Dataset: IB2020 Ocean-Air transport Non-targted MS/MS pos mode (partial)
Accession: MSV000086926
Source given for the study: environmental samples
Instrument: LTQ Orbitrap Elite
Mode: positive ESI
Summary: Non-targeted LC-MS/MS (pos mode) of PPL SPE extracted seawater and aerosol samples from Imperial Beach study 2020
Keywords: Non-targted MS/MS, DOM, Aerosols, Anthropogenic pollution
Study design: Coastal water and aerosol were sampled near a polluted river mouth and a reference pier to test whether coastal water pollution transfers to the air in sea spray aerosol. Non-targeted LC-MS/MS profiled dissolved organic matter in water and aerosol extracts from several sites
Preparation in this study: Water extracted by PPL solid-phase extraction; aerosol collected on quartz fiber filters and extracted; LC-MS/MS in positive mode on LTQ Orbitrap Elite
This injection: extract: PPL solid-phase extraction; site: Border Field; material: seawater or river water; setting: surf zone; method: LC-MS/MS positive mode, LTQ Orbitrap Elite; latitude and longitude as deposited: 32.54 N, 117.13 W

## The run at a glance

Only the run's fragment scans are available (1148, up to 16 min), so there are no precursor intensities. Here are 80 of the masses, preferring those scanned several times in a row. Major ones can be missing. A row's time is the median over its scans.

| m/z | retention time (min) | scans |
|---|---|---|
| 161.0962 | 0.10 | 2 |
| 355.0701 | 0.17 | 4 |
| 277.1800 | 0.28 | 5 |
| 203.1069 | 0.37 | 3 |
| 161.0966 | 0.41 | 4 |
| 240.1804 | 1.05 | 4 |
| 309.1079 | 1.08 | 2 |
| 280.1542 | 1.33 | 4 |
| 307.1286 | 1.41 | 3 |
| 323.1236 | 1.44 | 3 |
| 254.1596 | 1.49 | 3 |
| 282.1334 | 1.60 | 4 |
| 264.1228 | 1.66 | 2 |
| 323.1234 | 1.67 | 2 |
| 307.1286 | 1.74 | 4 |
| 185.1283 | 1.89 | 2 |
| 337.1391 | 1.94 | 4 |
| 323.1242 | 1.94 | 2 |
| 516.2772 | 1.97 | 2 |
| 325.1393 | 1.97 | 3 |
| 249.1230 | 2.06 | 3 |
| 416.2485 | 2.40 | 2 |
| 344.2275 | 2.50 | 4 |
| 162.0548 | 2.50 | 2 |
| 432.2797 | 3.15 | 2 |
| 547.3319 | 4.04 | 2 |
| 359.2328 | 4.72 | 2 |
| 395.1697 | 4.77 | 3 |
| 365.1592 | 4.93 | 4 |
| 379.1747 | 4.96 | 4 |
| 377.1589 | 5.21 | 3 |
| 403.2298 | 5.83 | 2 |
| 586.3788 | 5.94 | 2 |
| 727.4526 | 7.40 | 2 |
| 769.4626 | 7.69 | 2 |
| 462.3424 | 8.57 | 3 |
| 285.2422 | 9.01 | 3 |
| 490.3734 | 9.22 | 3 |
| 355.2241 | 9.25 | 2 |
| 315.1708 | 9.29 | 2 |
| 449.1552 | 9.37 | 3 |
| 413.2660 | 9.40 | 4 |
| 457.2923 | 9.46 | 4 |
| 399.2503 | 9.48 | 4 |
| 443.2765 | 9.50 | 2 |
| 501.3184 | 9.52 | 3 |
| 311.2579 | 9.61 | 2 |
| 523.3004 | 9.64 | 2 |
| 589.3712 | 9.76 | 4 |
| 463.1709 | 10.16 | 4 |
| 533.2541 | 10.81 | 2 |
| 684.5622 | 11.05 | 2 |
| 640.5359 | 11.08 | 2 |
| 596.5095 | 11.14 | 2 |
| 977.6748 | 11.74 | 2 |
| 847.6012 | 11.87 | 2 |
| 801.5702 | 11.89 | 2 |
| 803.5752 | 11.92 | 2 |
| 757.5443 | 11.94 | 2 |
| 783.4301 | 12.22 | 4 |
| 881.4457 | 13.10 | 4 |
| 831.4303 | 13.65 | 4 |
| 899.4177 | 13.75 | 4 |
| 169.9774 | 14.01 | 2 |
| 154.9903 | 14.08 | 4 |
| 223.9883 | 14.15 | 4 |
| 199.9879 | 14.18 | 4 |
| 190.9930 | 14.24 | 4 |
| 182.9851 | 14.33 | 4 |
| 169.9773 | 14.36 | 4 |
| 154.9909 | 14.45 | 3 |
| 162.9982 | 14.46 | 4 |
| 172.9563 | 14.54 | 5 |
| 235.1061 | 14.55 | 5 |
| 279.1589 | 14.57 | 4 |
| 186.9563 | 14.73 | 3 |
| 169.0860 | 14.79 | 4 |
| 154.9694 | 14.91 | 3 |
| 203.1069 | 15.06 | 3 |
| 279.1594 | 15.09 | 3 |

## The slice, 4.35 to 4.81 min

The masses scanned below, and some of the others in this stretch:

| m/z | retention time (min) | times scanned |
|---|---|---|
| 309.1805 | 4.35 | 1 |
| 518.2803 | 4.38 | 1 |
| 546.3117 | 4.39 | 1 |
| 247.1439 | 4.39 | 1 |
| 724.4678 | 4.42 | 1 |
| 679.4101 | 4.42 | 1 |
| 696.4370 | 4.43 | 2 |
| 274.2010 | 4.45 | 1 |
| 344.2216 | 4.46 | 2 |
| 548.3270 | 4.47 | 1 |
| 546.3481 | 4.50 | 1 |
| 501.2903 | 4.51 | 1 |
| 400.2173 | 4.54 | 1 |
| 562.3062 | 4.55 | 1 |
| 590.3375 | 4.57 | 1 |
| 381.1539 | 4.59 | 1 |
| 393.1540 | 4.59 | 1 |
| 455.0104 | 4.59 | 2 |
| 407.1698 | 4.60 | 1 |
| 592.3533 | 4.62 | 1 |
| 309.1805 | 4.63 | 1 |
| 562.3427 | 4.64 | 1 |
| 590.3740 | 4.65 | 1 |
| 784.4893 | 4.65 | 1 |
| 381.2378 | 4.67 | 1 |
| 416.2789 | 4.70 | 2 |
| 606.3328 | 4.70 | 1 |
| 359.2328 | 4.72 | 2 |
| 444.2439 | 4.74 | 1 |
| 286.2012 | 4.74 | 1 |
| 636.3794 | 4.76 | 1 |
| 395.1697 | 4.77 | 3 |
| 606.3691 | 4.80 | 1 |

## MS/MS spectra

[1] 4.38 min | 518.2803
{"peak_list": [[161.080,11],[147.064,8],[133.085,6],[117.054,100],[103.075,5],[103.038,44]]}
[M+NH4]+ of C21H40O13; best candidate, uncertain: COC(=O)COCCOCCOCCOCCOCCOCCOCCOCCOCC(=O)O. Class: Carboxylic acids and derivatives.
Peaks:
  103.038: C4H7O3+
  103.075: C5H11O2+
  117.054: C5H9O3+
  133.085: C6H13O3+
  147.064: C6H11O4+
  161.080: C7H13O4+
Structure candidates for C21H40O13 [M+NH4]+, most likely first:
  COC(=O)COCCOCCOCCOCCOCCOCCOCCOCCOCC(=O)O 0.66
  something else 0.34

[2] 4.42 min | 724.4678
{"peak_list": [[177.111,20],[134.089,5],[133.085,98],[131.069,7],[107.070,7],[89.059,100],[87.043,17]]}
Tentative composition C32H70NO16+.
Peaks:
  87.043: C4H7O2+
  89.059: C4H9O2+
  107.070: C4H11O3+
  131.069: C6H11O3+
  133.085: C6H13O3+
  177.111: C8H17O4+
Structure candidates for C32H66O16 [M+NH4]+, most likely first:
  OCCOCCOCCOCCOCCOCCOCCOCCCCOCCOCCOCCOCCOCCOCCOCCO (in silico) 0.11
  CCOCCOCCOCCOCCOCCOCCOCCOCCOCCOCCOCCOCCOCCOCCOCCO 0.04
  something else 0.85

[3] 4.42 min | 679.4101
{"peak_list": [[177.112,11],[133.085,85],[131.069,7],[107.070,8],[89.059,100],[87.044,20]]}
[M+H]+ of C30H62O16, probably HO-PEG15-OH, OCCOCCOCCOCCOCCOCCOCCOCCOCCOCCOCCOCCOCCOCCOCCO.
Peaks:
  87.044: C4H7O2+
  89.059: C4H9O2+ (piece *CCOCCO)
  107.070: C4H11O3+ (piece *OCCOCCO)
  131.069: C6H11O3+
  133.085: C6H13O3+ (piece *CCOCCOCCO)
  177.112: C8H17O4+ (piece *CCOCCOCCOCCO)
Structure candidates for C30H62O16 [M+H]+, most likely first:
  HO-PEG15-OH, OCCOCCOCCOCCOCCOCCOCCOCCOCCOCCOCCOCCOCCOCCOCCO 0.85
  something else 0.15

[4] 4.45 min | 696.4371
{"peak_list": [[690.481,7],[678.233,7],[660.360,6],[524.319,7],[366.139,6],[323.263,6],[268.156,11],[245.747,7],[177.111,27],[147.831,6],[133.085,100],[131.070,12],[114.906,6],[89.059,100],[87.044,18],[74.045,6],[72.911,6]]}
Elutes with scan 3, and together they fit one molecule, C30H62O16, as [M+H]+ there and [M+NH4]+ here. [M+NH4]+ of C30H62O16, probably HO-PEG15-OH, OCCOCCOCCOCCOCCOCCOCCOCCOCCOCCOCCOCCOCCOCCOCCO. Class: Organooxygen compounds.
Peaks:
  87.044: C4H7O2+
  89.059: C4H9O2+ (piece *CCOCCO)
  131.070: C6H11O3+
  133.085: C6H13O3+ (piece *CCOCCOCCO)
  177.111: C8H17O4+ (piece *CCOCCOCCOCCO)
Structure candidates for C30H62O16 [M+NH4]+, most likely first:
  HO-PEG15-OH, OCCOCCOCCOCCOCCOCCOCCOCCOCCOCCOCCOCCOCCOCCOCCO 0.86
  something else 0.14

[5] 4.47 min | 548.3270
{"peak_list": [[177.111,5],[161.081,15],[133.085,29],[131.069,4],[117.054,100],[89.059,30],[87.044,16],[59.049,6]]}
[M+NH4]+ of C23H46O13, probably COC(=O)COCCOCCOCCOCCOCCOCCOCCOCCOCCOCCO. Class: Carboxylic acids and derivatives.
Peaks:
  59.049: C3H7O+
  87.044: C4H7O2+
  89.059: C4H9O2+ (piece *CCOCCO)
  117.054: C5H9O3+
  131.069: C6H11O3+
  133.085: C6H13O3+ (piece *CCOCCOCCO)
  161.081: C7H13O4+
  177.111: C8H17O4+ (piece *CCOCCOCCOCCO)
Structure candidates for C23H46O13 [M+NH4]+, most likely first:
  COC(=O)COCCOCCOCCOCCOCCOCCOCCOCCOCCOCCO 0.72
  O=C(O)CCOCCOCCOCCOCCOCCOCCOCCOCCOCCOCCO 0.04
  something else 0.24

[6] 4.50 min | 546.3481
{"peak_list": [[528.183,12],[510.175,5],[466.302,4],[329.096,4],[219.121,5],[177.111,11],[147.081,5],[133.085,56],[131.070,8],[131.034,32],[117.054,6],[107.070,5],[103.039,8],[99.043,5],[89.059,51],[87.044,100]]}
Likely formula C24H48O12 ([M+NH4]+, ion C24H52NO12+).
Peaks:
  87.044: C4H7O2+
  89.059: C4H9O2+
  99.043: C5H7O2+
  103.039: C4H7O3+
  107.070: C4H11O3+
  117.054: C5H9O3+
  131.034: C5H7O4+
  131.070: C6H11O3+
  133.085: C6H13O3+
  147.081: C10H11O+
  177.111: C8H17O4+
  219.121: C10H19O5+
Structure candidates, most likely first:
  C=COCCOCCOCCOCCOCCOCCOCCOCCOCCOCCOCCO as [M+NH4]+ 0.21
  C1COCCOCCOCCOCCOCCOCCOCCOCCOCCOCCOCCO1 as [M+NH4]+ 0.07
  NCCOCCOCCOCCOCCOCCOCCOCCOCCOCCOCCOCCO as [M+H]+ 0.05
  C=CCOCC(O)COCCOCCOCCOCCOCCOCCOCCOCCOCCO as [M+NH4]+ (in silico) 0.03
  something else 0.64

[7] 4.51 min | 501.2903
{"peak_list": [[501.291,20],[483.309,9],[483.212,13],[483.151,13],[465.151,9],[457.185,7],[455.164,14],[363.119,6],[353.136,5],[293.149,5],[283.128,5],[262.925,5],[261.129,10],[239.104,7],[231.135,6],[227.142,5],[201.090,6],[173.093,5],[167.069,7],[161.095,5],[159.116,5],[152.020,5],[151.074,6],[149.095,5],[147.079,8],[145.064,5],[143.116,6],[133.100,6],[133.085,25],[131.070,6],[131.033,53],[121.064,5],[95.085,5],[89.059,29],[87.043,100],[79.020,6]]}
Tentative composition C22H45O12+.
Peaks:
  87.043: C4H7O2+
  89.059: C4H9O2+
  95.085: C7H11+
  121.064: C8H9O+
  131.033: C5H7O4+
  131.070: C6H11O3+
  133.085: C6H13O3+
  133.100: C10H13+
  145.064: C10H9O+
  147.079: C10H11O+
  149.095: C10H13O+
  151.074: C9H11O2+
  159.116: C12H15+
  161.095: C11H13O+
  167.069: C9H11O3+
  201.090: C13H13O2+
  227.142: C16H19O+
  501.291: C22H45O12+ (precursor)

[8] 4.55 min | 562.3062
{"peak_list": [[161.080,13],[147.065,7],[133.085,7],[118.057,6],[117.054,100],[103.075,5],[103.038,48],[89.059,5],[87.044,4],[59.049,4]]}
[M+NH4]+ of C23H44O14; best candidate, uncertain: COC(=O)COCCOCCOCCOCCOCCOCCOCCOCCOCCOCC(=O)O. Class: Carboxylic acids and derivatives.
Peaks:
  59.049: C3H7O+
  87.044: C4H7O2+
  89.059: C4H9O2+
  103.038: C4H7O3+
  103.075: C5H11O2+
  117.054: C5H9O3+
  133.085: C6H13O3+
  147.065: C6H11O4+
  161.080: C7H13O4+
Structure candidates for C23H44O14 [M+NH4]+, most likely first:
  COC(=O)COCCOCCOCCOCCOCCOCCOCCOCCOCCOCC(=O)O 0.63
  something else 0.37

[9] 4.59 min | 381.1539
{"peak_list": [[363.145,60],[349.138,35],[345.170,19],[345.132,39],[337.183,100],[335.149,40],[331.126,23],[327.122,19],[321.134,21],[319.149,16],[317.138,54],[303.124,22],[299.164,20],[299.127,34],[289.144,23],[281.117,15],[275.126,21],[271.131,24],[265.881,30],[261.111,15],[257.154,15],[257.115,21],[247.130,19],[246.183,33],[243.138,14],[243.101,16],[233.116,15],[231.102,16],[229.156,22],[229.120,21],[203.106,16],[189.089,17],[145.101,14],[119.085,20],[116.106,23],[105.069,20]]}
Mass differences fit 2 H2O to 345.132, 3 H2O to 327.122. Small ions: 145.101 C11H13+, 119.085 C9H11+, 116.106 C6H14NO+, 105.069 C8H9+. Formula: undetermined. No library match.

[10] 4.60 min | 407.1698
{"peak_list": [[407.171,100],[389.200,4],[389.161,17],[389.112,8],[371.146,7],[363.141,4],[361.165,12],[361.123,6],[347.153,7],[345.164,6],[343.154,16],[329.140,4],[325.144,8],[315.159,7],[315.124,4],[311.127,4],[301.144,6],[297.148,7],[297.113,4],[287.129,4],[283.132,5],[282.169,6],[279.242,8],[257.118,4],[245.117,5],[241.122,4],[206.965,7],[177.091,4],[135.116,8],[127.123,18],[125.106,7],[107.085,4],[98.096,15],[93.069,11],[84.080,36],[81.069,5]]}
Mass differences fit CH2O2 + H2O to 343.154, C6H10O5 to 245.117. Small ions: 135.116 C10H15+, 127.123 C7H15N2+, 125.106 C7H13N2+, 107.085 C8H11+, 98.096 C6H12N+, 93.069 C7H9+, 84.080 C5H10N+, 81.069 C6H9+. Often a marker: 84.080 (lysine or pipecolate immonium); isomers are possible. Formula: undetermined. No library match.

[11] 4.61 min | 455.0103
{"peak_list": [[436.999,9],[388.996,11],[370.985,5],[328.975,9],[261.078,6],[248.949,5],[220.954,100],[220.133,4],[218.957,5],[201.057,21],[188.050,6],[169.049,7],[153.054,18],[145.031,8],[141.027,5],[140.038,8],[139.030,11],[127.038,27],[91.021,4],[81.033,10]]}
Small ions: 169.049 C8H9O4+, 153.054 C8H9O3+, 127.038 C6H7O3+, 81.033 C5H5O+. Formula: undetermined. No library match.

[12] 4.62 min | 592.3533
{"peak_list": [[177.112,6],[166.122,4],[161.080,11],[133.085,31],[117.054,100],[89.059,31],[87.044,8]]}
[M+NH4]+ of C25H50O14, probably COC(=O)COCCOCCOCCOCCOCCOCCOCCOCCOCCOCCOCCO. Class: Carboxylic acids and derivatives.
Peaks:
  87.044: C4H7O2+
  89.059: C4H9O2+ (piece *CCOCCO)
  117.054: C5H9O3+
  133.085: C6H13O3+ (piece *CCOCCOCCO)
  161.080: C7H13O4+
  166.122: C10H16NO+
  177.112: C8H17O4+ (piece *CCOCCOCCOCCO)
Structure candidates for C25H50O14 [M+NH4]+, most likely first:
  COC(=O)COCCOCCOCCOCCOCCOCCOCCOCCOCCOCCOCCO 0.74
  something else 0.26

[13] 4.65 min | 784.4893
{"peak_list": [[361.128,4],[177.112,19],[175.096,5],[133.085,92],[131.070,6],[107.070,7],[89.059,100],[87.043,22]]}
[M+NH4]+ of C34H70O18, probably HO-PEG17-OH, OCCOCCOCCOCCOCCOCCOCCOCCOCCOCCOCCOCCOCCOCCOCCOCCOCCO. Class: Organooxygen compounds.
Peaks:
  87.043: C4H7O2+
  89.059: C4H9O2+ (piece *CCOCCO)
  107.070: C4H11O3+ (piece *OCCOCCO)
  131.070: C6H11O3+
  133.085: C6H13O3+ (piece *CCOCCOCCO)
  175.096: C8H15O4+
  177.112: C8H17O4+ (piece *CCOCCOCCOCCO)
Structure candidates for C34H70O18 [M+NH4]+, most likely first:
  HO-PEG17-OH, OCCOCCOCCOCCOCCOCCOCCOCCOCCOCCOCCOCCOCCOCCOCCOCCOCCO 0.87
  something else 0.13

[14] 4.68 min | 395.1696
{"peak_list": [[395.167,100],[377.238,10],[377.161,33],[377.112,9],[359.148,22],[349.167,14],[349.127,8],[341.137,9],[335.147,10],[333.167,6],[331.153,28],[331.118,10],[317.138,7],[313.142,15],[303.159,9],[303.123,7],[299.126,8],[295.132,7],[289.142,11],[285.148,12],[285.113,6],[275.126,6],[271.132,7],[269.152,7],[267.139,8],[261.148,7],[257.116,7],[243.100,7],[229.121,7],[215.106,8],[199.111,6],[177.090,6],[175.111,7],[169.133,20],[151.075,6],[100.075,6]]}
Likely formula C20H26O8 ([M+H]+, ion C20H27O8+).
Peaks:
  151.075: C9H11O2+
  175.111: C12H15O+
  177.090: C11H13O2+
  199.111: C14H15O+ (loss of C6H12O7)
  215.106: C14H15O2+ (loss of C6H12O6)
  229.121: C15H17O2+ (loss of C5H10O6)
  243.100: C15H15O3+ (loss of C5H12O5)
  257.116: C16H17O3+ (loss of C4H10O5)
  261.148: C16H21O3+ (loss of C4H6O5)
  269.152: C18H21O2+ (loss of C2H6O6)
  271.132: C17H19O3+ (loss of C3H8O5)
  285.148: C18H21O3+ (loss of C2H6O5)
  289.142: C17H21O4+ (loss of C3H6O4)
  295.132: C19H19O3+
  299.126: C18H19O4+
  313.142: C19H21O4+
  317.138: C18H21O5+ (loss of C2H6O3)
  331.153: C19H23O5+ (loss of CH2O2 + H2O)
  335.147: C18H23O6+ (loss of C2H4O2)
  341.137: C20H21O5+ (loss of 3 H2O)
  349.127: C18H21O7+ (loss of C2H6O)
  359.148: C20H23O6+ (loss of 2 H2O)
  395.167: C20H27O8+ (precursor)

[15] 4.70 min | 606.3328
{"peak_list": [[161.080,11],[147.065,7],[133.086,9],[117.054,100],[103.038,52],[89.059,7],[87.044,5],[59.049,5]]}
[M+NH4]+ of C25H48O15, probably COC(=O)COCCOCCOCCOCCOCCOCCOCCOCCOCCOCCOCC(=O)O.
Peaks:
  59.049: C3H7O+
  87.044: C4H7O2+
  89.059: C4H9O2+
  103.038: C4H7O3+
  117.054: C5H9O3+ (piece *CCOCC(=O)OC)
  133.086: C6H13O3+
  147.065: C6H11O4+
  161.080: C7H13O4+ (piece *CCOCCOCC(=O)OC)
Structure candidates for C25H48O15 [M+NH4]+, most likely first:
  COC(=O)COCCOCCOCCOCCOCCOCCOCCOCCOCCOCCOCC(=O)O 0.71
  something else 0.29

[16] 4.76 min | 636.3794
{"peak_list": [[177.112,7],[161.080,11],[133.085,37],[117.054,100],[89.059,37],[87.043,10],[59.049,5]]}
[M+NH4]+ of C27H54O15, probably COC(=O)COCCOCCOCCOCCOCCOCCOCCOCCOCCOCCOCCOCCO.
Peaks:
  59.049: C3H7O+
  87.043: C4H7O2+
  89.059: C4H9O2+ (piece *CCOCCO)
  117.054: C5H9O3+
  133.085: C6H13O3+ (piece *CCOCCOCCO)
  161.080: C7H13O4+
  177.112: C8H17O4+ (piece *CCOCCOCCOCCO)
Structure candidates for C27H54O15 [M+NH4]+, most likely first:
  COC(=O)COCCOCCOCCOCCOCCOCCOCCOCCOCCOCCOCCOCCO 0.74
  O=C(O)CCOCCOCCOCCOCCOCCOCCOCCOCCOCCOCCOCCOCCO 0.06
  something else 0.20

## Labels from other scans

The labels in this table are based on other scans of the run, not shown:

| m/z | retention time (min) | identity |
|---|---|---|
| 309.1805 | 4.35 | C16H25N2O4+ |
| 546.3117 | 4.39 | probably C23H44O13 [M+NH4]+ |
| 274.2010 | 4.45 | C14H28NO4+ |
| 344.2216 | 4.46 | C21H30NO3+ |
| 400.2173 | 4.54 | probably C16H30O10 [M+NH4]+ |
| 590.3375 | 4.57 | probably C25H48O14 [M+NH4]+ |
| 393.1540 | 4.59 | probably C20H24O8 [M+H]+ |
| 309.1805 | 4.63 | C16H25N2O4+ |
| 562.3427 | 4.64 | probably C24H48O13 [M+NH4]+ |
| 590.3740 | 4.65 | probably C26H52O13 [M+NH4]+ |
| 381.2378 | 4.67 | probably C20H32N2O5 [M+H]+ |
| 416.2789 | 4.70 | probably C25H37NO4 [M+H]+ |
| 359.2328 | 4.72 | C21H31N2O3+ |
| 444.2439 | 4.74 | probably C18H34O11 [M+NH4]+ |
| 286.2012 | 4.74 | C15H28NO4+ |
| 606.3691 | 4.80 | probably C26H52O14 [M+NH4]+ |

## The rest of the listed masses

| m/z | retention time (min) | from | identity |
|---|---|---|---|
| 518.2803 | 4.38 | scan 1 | tentatively COC(=O)COCCOCCOCCOCCOCCOCCOCCOCCOCC(=O)O, C21H40O13 [M+NH4]+, usually a lab contaminant |
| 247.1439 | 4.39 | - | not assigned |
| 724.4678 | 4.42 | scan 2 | tentatively C32H70NO16+, in a PEG-type series, so probably a contaminant |
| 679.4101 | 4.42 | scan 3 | likely HO-PEG15-OH, C30H62O16 [M+H]+, usually a lab contaminant |
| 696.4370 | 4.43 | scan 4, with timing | probably [M+NH4]+ of the molecule that gives 679.4101 (likely HO-PEG15-OH), usually a lab contaminant |
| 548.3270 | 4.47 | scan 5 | likely COC(=O)COCCOCCOCCOCCOCCOCCOCCOCCOCCOCCO, C23H46O13 [M+NH4]+, usually a lab contaminant |
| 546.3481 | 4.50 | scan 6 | probably C24H48O12 [M+NH4]+ |
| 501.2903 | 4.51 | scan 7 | tentatively C22H45O12+ |
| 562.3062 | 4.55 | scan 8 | tentatively COC(=O)COCCOCCOCCOCCOCCOCCOCCOCCOCCOCC(=O)O, C23H44O14 [M+NH4]+, usually a lab contaminant |
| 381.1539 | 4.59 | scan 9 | not assigned |
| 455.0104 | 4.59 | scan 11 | not assigned |
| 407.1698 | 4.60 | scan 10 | not assigned |
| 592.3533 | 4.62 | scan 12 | likely COC(=O)COCCOCCOCCOCCOCCOCCOCCOCCOCCOCCOCCO, C25H50O14 [M+NH4]+, usually a lab contaminant |
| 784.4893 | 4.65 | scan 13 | likely HO-PEG17-OH, C34H70O18 [M+NH4]+, usually a lab contaminant |
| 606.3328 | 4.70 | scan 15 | likely COC(=O)COCCOCCOCCOCCOCCOCCOCCOCCOCCOCCOCC(=O)O, C25H48O15 [M+NH4]+, usually a lab contaminant |
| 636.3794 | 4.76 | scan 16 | likely COC(=O)COCCOCCOCCOCCOCCOCCOCCOCCOCCOCCOCCOCCO, C27H54O15 [M+NH4]+, usually a lab contaminant |
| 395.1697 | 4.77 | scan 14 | probably C20H26O8 [M+H]+ |

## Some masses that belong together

- At 4.42 min, 2 masses probably come from one molecule, likely HO-PEG15-OH (C30H62O16), usually a lab contaminant: 679.4101 [M+H]+ and 696.4370 [M+NH4]+.